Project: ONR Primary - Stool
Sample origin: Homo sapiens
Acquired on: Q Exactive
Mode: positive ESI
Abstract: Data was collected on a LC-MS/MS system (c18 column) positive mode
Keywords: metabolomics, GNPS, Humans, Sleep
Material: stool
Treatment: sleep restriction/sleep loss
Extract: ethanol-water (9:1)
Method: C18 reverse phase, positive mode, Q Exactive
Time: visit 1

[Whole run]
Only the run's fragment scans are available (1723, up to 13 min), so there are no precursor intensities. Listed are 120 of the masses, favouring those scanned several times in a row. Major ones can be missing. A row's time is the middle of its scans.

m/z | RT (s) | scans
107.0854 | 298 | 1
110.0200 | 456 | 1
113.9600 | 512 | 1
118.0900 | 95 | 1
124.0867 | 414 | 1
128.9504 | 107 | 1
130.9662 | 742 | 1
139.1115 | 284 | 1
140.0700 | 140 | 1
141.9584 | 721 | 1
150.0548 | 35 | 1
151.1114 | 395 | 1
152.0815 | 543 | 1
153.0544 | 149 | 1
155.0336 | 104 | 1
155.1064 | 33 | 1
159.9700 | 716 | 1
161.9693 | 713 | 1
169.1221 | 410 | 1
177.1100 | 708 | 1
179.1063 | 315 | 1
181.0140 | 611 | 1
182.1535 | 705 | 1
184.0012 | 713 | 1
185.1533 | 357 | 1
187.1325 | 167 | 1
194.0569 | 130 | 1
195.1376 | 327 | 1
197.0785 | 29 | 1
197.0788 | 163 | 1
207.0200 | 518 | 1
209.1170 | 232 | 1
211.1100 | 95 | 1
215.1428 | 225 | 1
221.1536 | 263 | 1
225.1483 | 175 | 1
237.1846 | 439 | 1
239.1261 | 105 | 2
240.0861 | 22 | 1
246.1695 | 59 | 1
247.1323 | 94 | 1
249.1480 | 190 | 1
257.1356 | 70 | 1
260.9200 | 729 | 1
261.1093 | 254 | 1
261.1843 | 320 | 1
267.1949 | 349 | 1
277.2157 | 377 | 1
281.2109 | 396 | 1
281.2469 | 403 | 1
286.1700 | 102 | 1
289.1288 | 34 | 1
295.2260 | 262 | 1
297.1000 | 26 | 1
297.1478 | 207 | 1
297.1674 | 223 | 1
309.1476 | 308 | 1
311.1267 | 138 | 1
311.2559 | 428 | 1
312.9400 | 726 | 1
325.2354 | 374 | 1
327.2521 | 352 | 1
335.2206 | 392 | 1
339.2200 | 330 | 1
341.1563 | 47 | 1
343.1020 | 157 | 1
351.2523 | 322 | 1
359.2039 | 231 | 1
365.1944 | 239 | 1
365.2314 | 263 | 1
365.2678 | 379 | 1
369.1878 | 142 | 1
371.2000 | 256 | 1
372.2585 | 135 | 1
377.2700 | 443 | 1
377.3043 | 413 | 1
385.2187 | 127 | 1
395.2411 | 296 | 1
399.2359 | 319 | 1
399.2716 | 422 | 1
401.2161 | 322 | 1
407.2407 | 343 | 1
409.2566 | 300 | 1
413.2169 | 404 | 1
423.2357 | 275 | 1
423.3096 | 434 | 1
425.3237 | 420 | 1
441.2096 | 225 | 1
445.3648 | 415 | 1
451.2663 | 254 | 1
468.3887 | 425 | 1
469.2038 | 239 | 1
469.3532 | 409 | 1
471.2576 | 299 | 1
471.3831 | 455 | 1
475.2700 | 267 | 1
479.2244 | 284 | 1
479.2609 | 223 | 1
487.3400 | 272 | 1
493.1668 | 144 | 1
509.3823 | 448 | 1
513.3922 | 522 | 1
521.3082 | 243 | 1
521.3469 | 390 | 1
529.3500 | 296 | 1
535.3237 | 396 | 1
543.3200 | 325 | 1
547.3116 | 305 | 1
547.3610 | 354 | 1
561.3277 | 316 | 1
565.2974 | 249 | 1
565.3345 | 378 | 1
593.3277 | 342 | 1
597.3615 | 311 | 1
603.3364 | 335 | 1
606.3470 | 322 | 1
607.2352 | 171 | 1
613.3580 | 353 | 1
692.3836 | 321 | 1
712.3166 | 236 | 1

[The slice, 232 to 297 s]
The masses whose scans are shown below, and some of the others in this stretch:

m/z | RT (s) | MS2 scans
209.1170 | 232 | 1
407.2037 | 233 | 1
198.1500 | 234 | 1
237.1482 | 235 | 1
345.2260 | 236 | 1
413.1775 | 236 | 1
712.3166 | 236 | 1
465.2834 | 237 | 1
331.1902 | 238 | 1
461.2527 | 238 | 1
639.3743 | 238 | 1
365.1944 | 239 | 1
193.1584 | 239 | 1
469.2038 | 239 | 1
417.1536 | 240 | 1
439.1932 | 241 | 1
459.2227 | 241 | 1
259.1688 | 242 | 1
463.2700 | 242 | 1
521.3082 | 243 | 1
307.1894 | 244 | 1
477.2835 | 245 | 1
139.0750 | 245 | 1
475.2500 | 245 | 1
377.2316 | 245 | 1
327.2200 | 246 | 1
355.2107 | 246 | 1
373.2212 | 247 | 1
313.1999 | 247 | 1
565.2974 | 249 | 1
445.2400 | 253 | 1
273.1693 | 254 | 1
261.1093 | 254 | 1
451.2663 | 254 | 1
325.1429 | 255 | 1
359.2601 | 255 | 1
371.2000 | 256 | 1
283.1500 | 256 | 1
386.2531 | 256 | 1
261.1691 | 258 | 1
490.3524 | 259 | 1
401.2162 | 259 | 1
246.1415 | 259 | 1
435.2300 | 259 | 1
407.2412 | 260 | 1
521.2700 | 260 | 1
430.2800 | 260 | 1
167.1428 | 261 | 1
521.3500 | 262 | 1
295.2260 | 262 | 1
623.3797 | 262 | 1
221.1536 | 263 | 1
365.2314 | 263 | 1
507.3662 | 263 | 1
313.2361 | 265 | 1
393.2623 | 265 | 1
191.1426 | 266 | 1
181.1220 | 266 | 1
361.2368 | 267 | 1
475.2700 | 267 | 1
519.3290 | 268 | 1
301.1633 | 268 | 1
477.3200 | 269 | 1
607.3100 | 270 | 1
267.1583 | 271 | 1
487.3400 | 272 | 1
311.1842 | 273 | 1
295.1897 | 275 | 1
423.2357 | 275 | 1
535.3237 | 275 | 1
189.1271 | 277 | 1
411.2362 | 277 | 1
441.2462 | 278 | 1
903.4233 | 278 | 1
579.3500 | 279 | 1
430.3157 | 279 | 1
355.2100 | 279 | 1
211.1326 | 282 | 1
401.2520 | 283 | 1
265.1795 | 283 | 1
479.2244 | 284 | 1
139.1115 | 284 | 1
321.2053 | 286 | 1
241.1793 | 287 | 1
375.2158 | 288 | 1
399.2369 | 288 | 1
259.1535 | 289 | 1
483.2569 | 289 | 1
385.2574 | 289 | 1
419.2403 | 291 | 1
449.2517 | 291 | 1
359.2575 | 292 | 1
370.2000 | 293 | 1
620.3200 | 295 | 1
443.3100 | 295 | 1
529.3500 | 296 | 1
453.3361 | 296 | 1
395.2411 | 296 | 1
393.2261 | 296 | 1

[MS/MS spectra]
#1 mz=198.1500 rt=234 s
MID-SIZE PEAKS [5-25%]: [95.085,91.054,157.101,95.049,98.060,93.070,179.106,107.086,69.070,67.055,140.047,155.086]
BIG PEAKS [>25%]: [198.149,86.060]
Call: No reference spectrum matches. Formula: undetermined. By mass alone: 107.086 C8H11+, 98.060 C5H8NO+, 95.085 C7H11+, 95.049 C6H7O+, 93.070 C7H9+, 86.060 C4H8NO+, 69.070 C5H9+, 67.055 C5H7+.

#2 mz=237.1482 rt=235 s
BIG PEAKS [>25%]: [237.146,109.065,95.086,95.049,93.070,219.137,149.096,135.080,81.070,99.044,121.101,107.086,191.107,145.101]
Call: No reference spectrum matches. Formula: undetermined. Neutral losses: H2O to 219.137, C2H6O to 191.107. By mass alone: 149.096 C10H13O+, 145.101 C11H13+, 109.065 C7H9O+, 107.086 C8H11+, 99.044 C5H7O2+, 95.086 C7H11+, 95.049 C6H7O+, 93.070 C7H9+, 81.070 C6H9+.

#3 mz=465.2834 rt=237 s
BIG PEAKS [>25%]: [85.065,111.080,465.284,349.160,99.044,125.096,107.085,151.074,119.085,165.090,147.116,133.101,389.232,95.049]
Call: Composition C26H41O7+; not identified further.
Peak formulas, by exact mass:
  85.065 C5H9O+
  95.049 C6H7O+
  99.044 C5H7O2+
  107.085 C8H11+
  111.080 C7H11O+
  119.085 C9H11+
  133.101 C10H13+
  147.116 C11H15+
  165.090 C10H13O2+
  389.232 C23H33O5+ (C3H8O2 lost)
  465.284 precursor

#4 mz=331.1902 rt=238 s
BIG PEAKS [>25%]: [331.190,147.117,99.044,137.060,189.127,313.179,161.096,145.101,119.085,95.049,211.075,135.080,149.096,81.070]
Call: Composition C20H27O4+; not identified further.
Peak formulas, by exact mass:
  81.070 C6H9+
  95.049 C6H7O+
  99.044 C5H7O2+
  119.085 C9H11+
  137.060 C8H9O2+ (C12H18O2 lost)
  145.101 C11H13+ (C9H14O4 lost)
  147.117 C11H15+ (C9H12O4 lost)
  149.096 C10H13O+ (C10H14O3 lost)
  161.096 C11H13O+ (C9H14O3 lost)
  189.127 C13H17O+ (C7H10O3 lost)
  313.179 C20H25O3+ (H2O lost)
  331.190 precursor

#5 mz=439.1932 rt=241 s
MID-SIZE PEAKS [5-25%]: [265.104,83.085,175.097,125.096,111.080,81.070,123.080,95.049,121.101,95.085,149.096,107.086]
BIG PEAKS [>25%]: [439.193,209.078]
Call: Likely formula C20H32O9 ([M+Na]+, ion C20H32NaO9+).
Peak formulas, by exact mass:
  81.070 C6H9+
  83.085 C6H11+
  95.049 C6H7O+
  95.085 C7H11+
  107.086 C8H11+
  111.080 C7H11O+
  149.096 C10H13O+
  175.097 C8H15O4+
  209.078 C9H14NaO4+
  265.104 C12H18NaO5+ (C8H14O4 lost)
  439.193 precursor

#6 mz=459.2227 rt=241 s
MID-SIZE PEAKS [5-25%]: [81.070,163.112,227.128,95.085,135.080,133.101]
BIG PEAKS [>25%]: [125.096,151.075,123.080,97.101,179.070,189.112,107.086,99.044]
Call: Likely formula C22H34O10 ([M+H]+, ion C22H35O10+).
Peak formulas, by exact mass:
  81.070 C6H9+
  95.085 C7H11+
  97.101 C7H13+
  99.044 C5H7O2+
  107.086 C8H11+
  133.101 C10H13+
  151.075 C9H11O2+
  163.112 C11H15O+
  179.070 C10H11O3+
  189.112 C9H17O4+
  227.128 C12H19O4+

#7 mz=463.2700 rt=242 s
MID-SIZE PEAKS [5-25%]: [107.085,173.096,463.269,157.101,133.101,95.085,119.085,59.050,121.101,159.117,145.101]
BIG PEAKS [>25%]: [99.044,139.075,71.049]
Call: Composition C26H39O7+; not identified further.
Peak formulas, by exact mass:
  59.050 C3H7O+
  71.049 C4H7O+
  95.085 C7H11+
  99.044 C5H7O2+
  107.085 C8H11+
  119.085 C9H11+
  133.101 C10H13+
  139.075 C8H11O2+
  145.101 C11H13+
  157.101 C12H13+
  159.117 C12H15+
  173.096 C12H13O+
  463.269 precursor

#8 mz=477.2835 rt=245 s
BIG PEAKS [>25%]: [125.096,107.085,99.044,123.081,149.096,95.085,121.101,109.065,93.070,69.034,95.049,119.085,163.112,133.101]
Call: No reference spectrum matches. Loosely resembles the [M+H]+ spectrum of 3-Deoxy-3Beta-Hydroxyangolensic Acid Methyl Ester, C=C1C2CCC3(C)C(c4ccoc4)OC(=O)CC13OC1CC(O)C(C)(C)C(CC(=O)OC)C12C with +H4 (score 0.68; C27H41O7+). Ranked ion formulas (unconfirmed): C27H41O7+, score 0.87. Top candidate: [M+H]+ of C27H40O7. Under C27H41O7+: peaks explained: 163.112 C11H15O+, 149.096 C10H13O+, 133.101 C10H13+, 119.085 C9H11+, 109.065 C7H9O+, 107.085 C8H11+, 99.044 C5H7O2+, 95.085 C7H11+, 95.049 C6H7O+, 93.070 C7H9+, 69.034 C4H5O+.

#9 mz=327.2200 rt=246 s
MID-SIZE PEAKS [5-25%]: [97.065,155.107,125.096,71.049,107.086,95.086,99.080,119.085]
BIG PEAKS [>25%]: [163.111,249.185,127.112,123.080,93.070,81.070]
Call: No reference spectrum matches. Formula: undetermined. By mass alone: 163.111 C11H15O+, 127.112 C8H15O+, 119.085 C9H11+, 107.086 C8H11+, 99.080 C6H11O+, 97.065 C6H9O+, 95.086 C7H11+, 93.070 C7H9+, 81.070 C6H9+, 71.049 C4H7O+.

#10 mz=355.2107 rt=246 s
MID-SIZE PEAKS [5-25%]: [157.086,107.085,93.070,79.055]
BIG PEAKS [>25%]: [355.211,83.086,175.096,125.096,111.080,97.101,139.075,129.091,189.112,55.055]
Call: Best ion formula, uncertain: C19H31O6+.
Peak formulas, by exact mass:
  55.055 C4H7+
  79.055 C6H7+
  83.086 C6H11+
  93.070 C7H9+
  97.101 C7H13+
  107.085 C8H11+
  111.080 C7H11O+
  129.091 C7H13O2+
  139.075 C8H11O2+
  157.086 C8H13O3+ (C11H18O3 lost)
  175.096 C8H15O4+ (C11H16O2 lost)
  189.112 C9H17O4+ (C10H14O2 lost)
  355.211 precursor

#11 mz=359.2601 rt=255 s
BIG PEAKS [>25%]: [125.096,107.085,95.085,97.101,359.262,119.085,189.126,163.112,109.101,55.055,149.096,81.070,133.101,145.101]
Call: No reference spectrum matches. Ranked ion formulas (unconfirmed): C20H39O3S+, score 0.37. By mass alone: 149.096 C10H13O+, 145.101 C11H13+, 133.101 C10H13+, 119.085 C9H11+, 109.101 C8H13+, 107.085 C8H11+, 97.101 C7H13+, 95.085 C7H11+, 81.070 C6H9+, 55.055 C4H7+.

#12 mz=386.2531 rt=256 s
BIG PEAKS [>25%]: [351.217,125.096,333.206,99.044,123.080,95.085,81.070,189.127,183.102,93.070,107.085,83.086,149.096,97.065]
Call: Best ion formula, uncertain: C20H36NO6+.
Peak formulas, by exact mass:
  81.070 C6H9+
  83.086 C6H11+
  93.070 C7H9+
  95.085 C7H11+
  97.065 C6H9O+
  99.044 C5H7O2+
  107.085 C8H11+
  149.096 C10H13O+
  183.102 C10H15O3+
  189.127 C13H17O+
  333.206 C20H29O4+ (2 H2O + NH3 lost)
  351.217 C20H31O5+ (H2O + NH3 lost)

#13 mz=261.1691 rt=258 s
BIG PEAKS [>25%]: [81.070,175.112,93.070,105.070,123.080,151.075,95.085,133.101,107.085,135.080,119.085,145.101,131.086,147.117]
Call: Best ion formula, uncertain: C13H25O5+.
Peak formulas, by exact mass:
  81.070 C6H9+ (C7H16O5 lost)
  93.070 C7H9+
  95.085 C7H11+ (C6H14O5 lost)
  105.070 C8H9+
  107.085 C8H11+
  119.085 C9H11+
  131.086 C10H11+
  133.101 C10H13+
  145.101 C11H13+
  147.117 C11H15+
  175.112 C12H15O+

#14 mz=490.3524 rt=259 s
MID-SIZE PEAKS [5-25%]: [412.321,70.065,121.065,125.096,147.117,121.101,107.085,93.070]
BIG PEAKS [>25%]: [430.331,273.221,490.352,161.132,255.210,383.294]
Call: Composition C29H48NO5+; not identified further. Class: Steroids and steroid derivatives.
Peak formulas, by exact mass:
  70.065 C4H8N+
  93.070 C7H9+
  107.085 C8H11+
  121.065 C8H9O+
  147.117 C11H15+
  161.132 C12H17+
  255.210 C19H27+
  273.221 C19H29O+
  383.294 C26H39O2+ (C3H9NO3 lost)
  412.321 C27H42NO2+ (C2H6O3 lost)
  430.331 C27H44NO3+ (C2H4O2 lost)
  490.352 precursor

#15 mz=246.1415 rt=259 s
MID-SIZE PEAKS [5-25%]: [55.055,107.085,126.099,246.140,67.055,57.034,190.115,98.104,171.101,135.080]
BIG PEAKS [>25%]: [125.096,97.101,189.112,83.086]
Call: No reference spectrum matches. Formula: undetermined.

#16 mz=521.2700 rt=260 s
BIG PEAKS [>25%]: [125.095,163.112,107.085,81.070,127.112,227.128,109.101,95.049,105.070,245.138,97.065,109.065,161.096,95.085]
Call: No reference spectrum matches. Ranked ion formulas (unconfirmed): C23H41N2O11+, score 0.47. By mass alone: 163.112 C11H15O+, 127.112 C8H15O+, 109.101 C8H13+, 109.065 C7H9O+, 107.085 C8H11+, 105.070 C8H9+, 97.065 C6H9O+, 95.085 C7H11+, 95.049 C6H7O+, 81.070 C6H9+.

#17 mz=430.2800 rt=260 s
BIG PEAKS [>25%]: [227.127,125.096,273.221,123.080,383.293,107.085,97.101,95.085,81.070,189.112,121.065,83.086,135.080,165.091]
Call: Best ion formula, uncertain: C22H40NO7+.
Peak formulas, by exact mass:
  81.070 C6H9+
  83.086 C6H11+
  95.085 C7H11+
  97.101 C7H13+
  107.085 C8H11+
  121.065 C8H9O+
  165.091 C10H13O2+
  189.112 C9H17O4+
  227.127 C12H19O4+
  273.221 C19H29O+

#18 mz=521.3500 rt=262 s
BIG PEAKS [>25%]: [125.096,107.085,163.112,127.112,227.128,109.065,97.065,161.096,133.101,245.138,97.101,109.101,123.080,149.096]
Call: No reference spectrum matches. Ranked ion formulas (unconfirmed): C27H53O7S+, score 0.28. By mass alone: 163.112 C11H15O+, 149.096 C10H13O+, 133.101 C10H13+, 127.112 C8H15O+, 109.101 C8H13+, 109.065 C7H9O+, 107.085 C8H11+, 97.101 C7H13+, 97.065 C6H9O+.

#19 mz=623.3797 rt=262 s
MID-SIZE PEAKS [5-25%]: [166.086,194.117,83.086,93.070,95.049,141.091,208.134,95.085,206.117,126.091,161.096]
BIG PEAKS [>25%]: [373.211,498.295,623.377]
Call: Best ion formula, uncertain: C35H51N4O6+. A better scan would help confirm this.
Peak formulas, by exact mass:
  83.086 C6H11+
  93.070 C7H9+
  95.049 C6H7O+
  95.085 C7H11+
  126.091 C7H12NO+
  141.091 C8H13O2+
  161.096 C11H13O+
  166.086 C9H12NO2+
  194.117 C11H16NO2+
  206.117 C12H16NO2+
  373.211 C21H29N2O4+
  498.295 C28H40N3O5+ (C7H11NO lost)
  623.377 precursor

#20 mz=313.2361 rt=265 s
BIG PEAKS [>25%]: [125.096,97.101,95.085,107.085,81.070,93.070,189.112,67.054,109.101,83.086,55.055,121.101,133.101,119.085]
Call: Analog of FA 18:2;O; mass difference +15.9949, +O. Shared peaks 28, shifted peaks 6. So [M+H]+ of C18H32O4. Likely change: an extra oxygen (hydroxylated or oxidized form). The link is tentative.
Peak formulas, by exact mass:
  55.055 C4H7+
  67.054 C5H7+
  81.070 C6H9+
  83.086 C6H11+
  93.070 C7H9+
  95.085 C7H11+
  97.101 C7H13+
  107.085 C8H11+
  109.101 C8H13+
  119.085 C9H11+
  133.101 C10H13+
  189.112 C9H17O4+ (C9H16 lost)

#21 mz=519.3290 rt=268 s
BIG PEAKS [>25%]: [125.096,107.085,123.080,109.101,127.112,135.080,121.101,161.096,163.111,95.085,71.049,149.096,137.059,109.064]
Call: Composition C30H47O7+; not identified further.
Peak formulas, by exact mass:
  71.049 C4H7O+
  95.085 C7H11+
  107.085 C8H11+
  109.064 C7H9O+
  109.101 C8H13+
  127.112 C8H15O+
  137.059 C8H9O2+
  149.096 C10H13O+
  161.096 C11H13O+
  163.111 C11H15O+

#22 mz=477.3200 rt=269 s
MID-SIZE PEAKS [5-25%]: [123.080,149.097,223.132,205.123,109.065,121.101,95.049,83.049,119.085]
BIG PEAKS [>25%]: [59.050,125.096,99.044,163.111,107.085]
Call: Composition C28H45O6+; not identified further.
Peak formulas, by exact mass:
  59.050 C3H7O+
  83.049 C5H7O+
  95.049 C6H7O+
  99.044 C5H7O2+
  107.085 C8H11+
  109.065 C7H9O+
  119.085 C9H11+
  149.097 C10H13O+
  163.111 C11H15O+
  205.123 C13H17O2+
  223.132 C13H19O3+

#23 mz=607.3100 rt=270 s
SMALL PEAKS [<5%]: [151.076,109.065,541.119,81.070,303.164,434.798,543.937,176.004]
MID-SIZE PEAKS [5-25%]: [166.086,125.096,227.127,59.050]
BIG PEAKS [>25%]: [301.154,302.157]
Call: Likely formula C33H42N4O7 ([M+H]+, ion C33H43N4O7+). A better scan would help confirm this.
Peak formulas, by exact mass:
  59.050 C3H7O+
  109.065 C7H9O+
  166.086 C9H12NO2+
  227.127 C12H19O4+
  301.154 C17H21N2O3+

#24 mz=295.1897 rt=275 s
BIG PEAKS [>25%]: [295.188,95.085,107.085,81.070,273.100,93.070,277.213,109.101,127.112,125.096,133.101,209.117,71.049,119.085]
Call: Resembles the [M+H-H2O]+ spectrum of FA 18:3;O2 (m/z 293.2111); the precursor differs by +O -CH2. (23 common, 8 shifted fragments) Ion formula C17H27O4+. Treat the relationship as a lead only.
Peak formulas, by exact mass:
  71.049 C4H7O+
  81.070 C6H9+
  93.070 C7H9+
  95.085 C7H11+
  107.085 C8H11+ (C9H16O4 lost)
  109.101 C8H13+ (C9H14O4 lost)
  119.085 C9H11+ (C8H16O4 lost)
  133.101 C10H13+ (C7H14O4 lost)
  295.188 precursor

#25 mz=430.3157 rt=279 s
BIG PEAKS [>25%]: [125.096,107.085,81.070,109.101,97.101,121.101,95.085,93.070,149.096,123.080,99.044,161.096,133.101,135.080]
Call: Likely formula C23H40O6 ([M+NH4]+, ion C23H44NO6+).
Peak formulas, by exact mass:
  81.070 C6H9+
  93.070 C7H9+
  95.085 C7H11+
  97.101 C7H13+
  99.044 C5H7O2+
  107.085 C8H11+
  109.101 C8H13+
  133.101 C10H13+
  149.096 C10H13O+
  161.096 C11H13O+

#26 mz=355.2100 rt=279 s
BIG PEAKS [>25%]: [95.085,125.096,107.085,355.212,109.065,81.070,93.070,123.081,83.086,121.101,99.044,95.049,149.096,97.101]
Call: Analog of Sterebin A (CC(=O)C=CC1C(C)(O)C(O)C(O)C2C(C)(C)CCCC21C); mass difference +43.9898, +CO2. 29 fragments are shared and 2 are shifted. Formula C19H30O6, [M+H]+. Treat the relationship as a lead only.
Peak formulas, by exact mass:
  81.070 C6H9+
  83.086 C6H11+
  93.070 C7H9+
  95.049 C6H7O+
  95.085 C7H11+
  97.101 C7H13+
  99.044 C5H7O2+
  107.085 C8H11+
  109.065 C7H9O+
  149.096 C10H13O+
  355.212 precursor

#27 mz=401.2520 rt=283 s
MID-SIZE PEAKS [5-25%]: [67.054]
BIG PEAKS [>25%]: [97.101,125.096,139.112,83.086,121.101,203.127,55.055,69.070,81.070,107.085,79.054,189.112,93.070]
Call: Likely formula C21H36O7 ([M+H]+, ion C21H37O7+).
Candidates for C21H36O7 [M+H]+, with the chance of each:
  Bonactin, CCC(O)CC1CCC(C(C)C(=O)OC(C)CC2CCC(C(C)C(=O)O)O2)O1, p=0.10
  something else, p=0.90
Peak formulas, by exact mass:
  55.055 C4H7+
  67.054 C5H7+
  69.070 C5H9+
  79.054 C6H7+
  81.070 C6H9+
  83.086 C6H11+
  93.070 C7H9+
  97.101 C7H13+
  107.085 C8H11+
  139.112 C9H15O+
  189.112 C9H17O4+
  203.127 C10H19O4+ (C11H18O3 lost)

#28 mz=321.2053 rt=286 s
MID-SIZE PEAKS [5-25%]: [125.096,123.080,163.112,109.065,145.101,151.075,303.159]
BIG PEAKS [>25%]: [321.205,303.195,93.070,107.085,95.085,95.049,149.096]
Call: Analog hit: FA 18:3;O2 | [M+H-H2O]+ | delta +27.9949 | +CO. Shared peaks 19, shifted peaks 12. Ion formula C19H29O4+. The scaffold is a hypothesis.
Peak formulas, by exact mass:
  93.070 C7H9+
  95.049 C6H7O+
  95.085 C7H11+
  107.085 C8H11+
  109.065 C7H9O+
  145.101 C11H13+ (C8H16O4 lost)
  149.096 C10H13O+ (C9H16O3 lost)
  151.075 C9H11O2+ (C10H18O2 lost)
  163.112 C11H15O+ (C8H14O3 lost)
  303.195 C19H27O3+ (H2O lost)
  321.205 precursor

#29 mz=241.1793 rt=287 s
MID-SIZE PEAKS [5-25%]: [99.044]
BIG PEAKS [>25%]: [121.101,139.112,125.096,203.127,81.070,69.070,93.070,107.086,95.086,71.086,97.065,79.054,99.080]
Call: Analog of FA 14:1; mass difference +13.9793, +O -H2. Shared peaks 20, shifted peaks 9. Formula C14H24O3, [M+H]+. The link is tentative.
Peak formulas, by exact mass:
  69.070 C5H9+ (C9H16O3 lost)
  71.086 C5H11+ (C9H14O3 lost)
  79.054 C6H7+ (C8H18O3 lost)
  81.070 C6H9+ (C8H16O3 lost)
  93.070 C7H9+ (C7H16O3 lost)
  95.086 C7H11+ (C7H14O3 lost)
  97.065 C6H9O+ (C8H16O2 lost)
  99.044 C5H7O2+ (C9H18O lost)
  99.080 C6H11O+ (C8H14O2 lost)
  107.086 C8H11+ (C6H14O3 lost)
  139.112 C9H15O+ (C5H10O2 lost)

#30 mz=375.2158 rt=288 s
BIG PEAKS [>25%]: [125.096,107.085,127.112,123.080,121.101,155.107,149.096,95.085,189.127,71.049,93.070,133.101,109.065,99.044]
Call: Composition C22H31O5+; not identified further. A better scan would help confirm this.
Peak formulas, by exact mass:
  71.049 C4H7O+
  93.070 C7H9+
  95.085 C7H11+
  99.044 C5H7O2+
  107.085 C8H11+
  109.065 C7H9O+
  127.112 C8H15O+
  133.101 C10H13+
  149.096 C10H13O+
  155.107 C9H15O2+
  189.127 C13H17O+ (C9H14O4 lost)

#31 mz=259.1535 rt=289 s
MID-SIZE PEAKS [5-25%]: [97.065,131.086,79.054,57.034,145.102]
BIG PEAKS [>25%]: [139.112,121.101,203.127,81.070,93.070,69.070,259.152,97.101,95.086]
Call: Best ion formula, uncertain: C13H23O5+.
Candidates for C13H22O5 [M+H]+, with the chance of each:
  10-(oxiran-2-ylmethoxy)-10-oxodecanoic acid, O=C(O)CCCCCCCCC(=O)OCC1CO1, p=0.12
  something else, p=0.88
Peak formulas, by exact mass:
  57.034 C3H5O+
  69.070 C5H9+ (C8H14O5 lost)
  79.054 C6H7+ (C7H16O5 lost)
  81.070 C6H9+ (C7H14O5 lost)
  93.070 C7H9+ (C6H14O5 lost)
  95.086 C7H11+ (C6H12O5 lost)
  97.065 C6H9O+ (C7H14O4 lost)
  97.101 C7H13+ (C6H10O5 lost)
  131.086 C10H11+
  139.112 C9H15O+ (C4H8O4 lost)
  145.102 C11H13+
  203.127 C10H19O4+ (C3H4O lost)
  259.152 precursor

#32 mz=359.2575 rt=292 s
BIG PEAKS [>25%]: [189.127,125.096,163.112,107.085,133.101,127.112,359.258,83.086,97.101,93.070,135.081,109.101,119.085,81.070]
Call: Best ion formula, uncertain: C23H35O3+.
Peak formulas, by exact mass:
  81.070 C6H9+
  83.086 C6H11+
  93.070 C7H9+
  97.101 C7H13+
  107.085 C8H11+
  109.101 C8H13+
  119.085 C9H11+
  127.112 C8H15O+
  133.101 C10H13+
  163.112 C11H15O+ (C12H20O2 lost)
  189.127 C13H17O+ (C10H18O2 lost)
  359.258 precursor

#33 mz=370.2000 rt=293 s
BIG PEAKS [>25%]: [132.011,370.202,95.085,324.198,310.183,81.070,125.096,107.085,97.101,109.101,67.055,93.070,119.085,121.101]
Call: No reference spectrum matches. Formula: undetermined. By mass alone: 119.085 C9H11+, 109.101 C8H13+, 107.085 C8H11+, 97.101 C7H13+, 95.085 C7H11+, 93.070 C7H9+, 81.070 C6H9+, 67.055 C5H7+.

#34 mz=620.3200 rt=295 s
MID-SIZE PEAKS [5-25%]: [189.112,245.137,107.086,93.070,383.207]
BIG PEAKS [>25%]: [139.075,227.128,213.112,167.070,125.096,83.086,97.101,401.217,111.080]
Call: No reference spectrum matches. Ranked ion formulas (unconfirmed): C36H46NO8+, score 0.56. Under C36H46NO8+: assigned product ions: 401.217 C20H33O8+, 383.207 C20H31O7+, 245.137 C12H21O5+, 227.128 C12H19O4+, 213.112 C11H17O4+, 189.112 C9H17O4+, 167.070 C9H11O3+, 139.075 C8H11O2+, 111.080 C7H11O+, 107.086 C8H11+, 97.101 C7H13+, 93.070 C7H9+, 83.086 C6H11+.

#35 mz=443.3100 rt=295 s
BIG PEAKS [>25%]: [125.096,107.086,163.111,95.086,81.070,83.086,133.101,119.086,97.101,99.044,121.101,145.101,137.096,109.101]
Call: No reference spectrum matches. Ranked ion formulas (unconfirmed): C23H43N2O6+, score 0.41. By mass alone: 163.111 C11H15O+, 145.101 C11H13+, 137.096 C9H13O+, 133.101 C10H13+, 119.086 C9H11+, 109.101 C8H13+, 107.086 C8H11+, 99.044 C5H7O2+, 97.101 C7H13+, 95.086 C7H11+, 83.086 C6H11+, 81.070 C6H9+.

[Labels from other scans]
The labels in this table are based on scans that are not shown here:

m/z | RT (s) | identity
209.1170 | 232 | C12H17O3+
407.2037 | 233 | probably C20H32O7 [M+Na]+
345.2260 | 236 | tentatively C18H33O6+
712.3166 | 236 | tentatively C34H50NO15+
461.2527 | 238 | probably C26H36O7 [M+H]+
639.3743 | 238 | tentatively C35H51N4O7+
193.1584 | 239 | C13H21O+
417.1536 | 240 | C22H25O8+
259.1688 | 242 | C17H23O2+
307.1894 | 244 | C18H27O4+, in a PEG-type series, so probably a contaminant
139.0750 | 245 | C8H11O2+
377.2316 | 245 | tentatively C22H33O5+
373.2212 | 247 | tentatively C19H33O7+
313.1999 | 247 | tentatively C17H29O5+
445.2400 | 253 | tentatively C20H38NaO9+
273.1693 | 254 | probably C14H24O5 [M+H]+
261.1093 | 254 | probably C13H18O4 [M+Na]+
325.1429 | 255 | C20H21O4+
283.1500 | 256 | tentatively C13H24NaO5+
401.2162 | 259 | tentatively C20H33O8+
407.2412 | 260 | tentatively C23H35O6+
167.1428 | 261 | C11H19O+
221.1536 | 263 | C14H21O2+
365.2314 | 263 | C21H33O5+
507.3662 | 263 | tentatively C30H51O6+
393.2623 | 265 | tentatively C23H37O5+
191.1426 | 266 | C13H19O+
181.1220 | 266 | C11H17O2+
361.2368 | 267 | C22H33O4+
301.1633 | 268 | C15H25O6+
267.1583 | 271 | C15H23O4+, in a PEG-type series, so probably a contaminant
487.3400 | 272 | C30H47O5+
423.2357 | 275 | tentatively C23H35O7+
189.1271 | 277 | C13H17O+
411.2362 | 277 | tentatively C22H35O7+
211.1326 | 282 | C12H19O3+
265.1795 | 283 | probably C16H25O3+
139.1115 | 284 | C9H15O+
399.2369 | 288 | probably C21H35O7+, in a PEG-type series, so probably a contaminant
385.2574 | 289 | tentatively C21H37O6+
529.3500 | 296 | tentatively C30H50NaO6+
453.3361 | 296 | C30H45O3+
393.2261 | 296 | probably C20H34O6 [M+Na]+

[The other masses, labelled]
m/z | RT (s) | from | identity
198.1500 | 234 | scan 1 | not assigned
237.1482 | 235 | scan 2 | not assigned
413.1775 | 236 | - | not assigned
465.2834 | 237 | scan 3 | C26H41O7+
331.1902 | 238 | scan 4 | C20H27O4+
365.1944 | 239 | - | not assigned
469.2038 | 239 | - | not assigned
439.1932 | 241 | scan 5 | probably C20H32O9 [M+Na]+
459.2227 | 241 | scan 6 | probably C22H34O10 [M+H]+
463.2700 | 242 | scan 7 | C26H39O7+
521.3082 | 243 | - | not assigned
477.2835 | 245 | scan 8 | not assigned
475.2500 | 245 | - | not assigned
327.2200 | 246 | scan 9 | not assigned
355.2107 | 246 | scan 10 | tentatively C19H31O6+
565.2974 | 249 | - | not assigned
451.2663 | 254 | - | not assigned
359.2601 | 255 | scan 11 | not assigned
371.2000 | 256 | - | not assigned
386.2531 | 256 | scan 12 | tentatively C20H36NO6+
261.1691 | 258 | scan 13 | tentatively C13H25O5+
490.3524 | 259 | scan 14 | C29H48NO5+
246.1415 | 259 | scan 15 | not assigned
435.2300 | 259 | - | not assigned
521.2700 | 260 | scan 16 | not assigned
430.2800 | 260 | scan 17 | tentatively C22H40NO7+
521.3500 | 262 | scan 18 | not assigned
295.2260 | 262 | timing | probably [M+H-H2O]+ of the molecule that gives 313.2361 (C18H32O4)
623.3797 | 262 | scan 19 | tentatively C35H51N4O6+
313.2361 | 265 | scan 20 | probably C18H32O4 [M+H]+
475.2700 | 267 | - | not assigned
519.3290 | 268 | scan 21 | C30H47O7+
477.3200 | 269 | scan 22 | C28H45O6+
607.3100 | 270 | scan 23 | probably C33H42N4O7 [M+H]+
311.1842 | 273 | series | likely a PEG-type polymer or detergent, one of a series with steps of C2H4O
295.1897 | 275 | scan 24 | C17H27O4+
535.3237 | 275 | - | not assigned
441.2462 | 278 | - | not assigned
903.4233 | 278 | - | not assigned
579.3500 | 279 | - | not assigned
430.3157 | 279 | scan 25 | probably C23H40O6 [M+NH4]+
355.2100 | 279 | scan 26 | probably C19H30O6 [M+H]+, in a PEG-type series, so probably a contaminant
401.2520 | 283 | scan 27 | probably C21H36O7 [M+H]+
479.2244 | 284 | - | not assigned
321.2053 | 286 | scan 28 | C19H29O4+
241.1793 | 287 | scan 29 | probably C14H24O3 [M+H]+
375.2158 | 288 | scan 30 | probably C22H31O5+
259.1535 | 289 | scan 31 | tentatively C13H23O5+
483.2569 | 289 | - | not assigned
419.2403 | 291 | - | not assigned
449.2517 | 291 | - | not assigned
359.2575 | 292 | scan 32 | tentatively C23H35O3+
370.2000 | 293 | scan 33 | not assigned
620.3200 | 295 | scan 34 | not assigned
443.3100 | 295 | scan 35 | not assigned
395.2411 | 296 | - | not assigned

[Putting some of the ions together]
- At 265 s, 2 masses probably come from one molecule, C18H32O4: 313.2361 [M+H]+ and 295.2260 [M+H-H2O]+.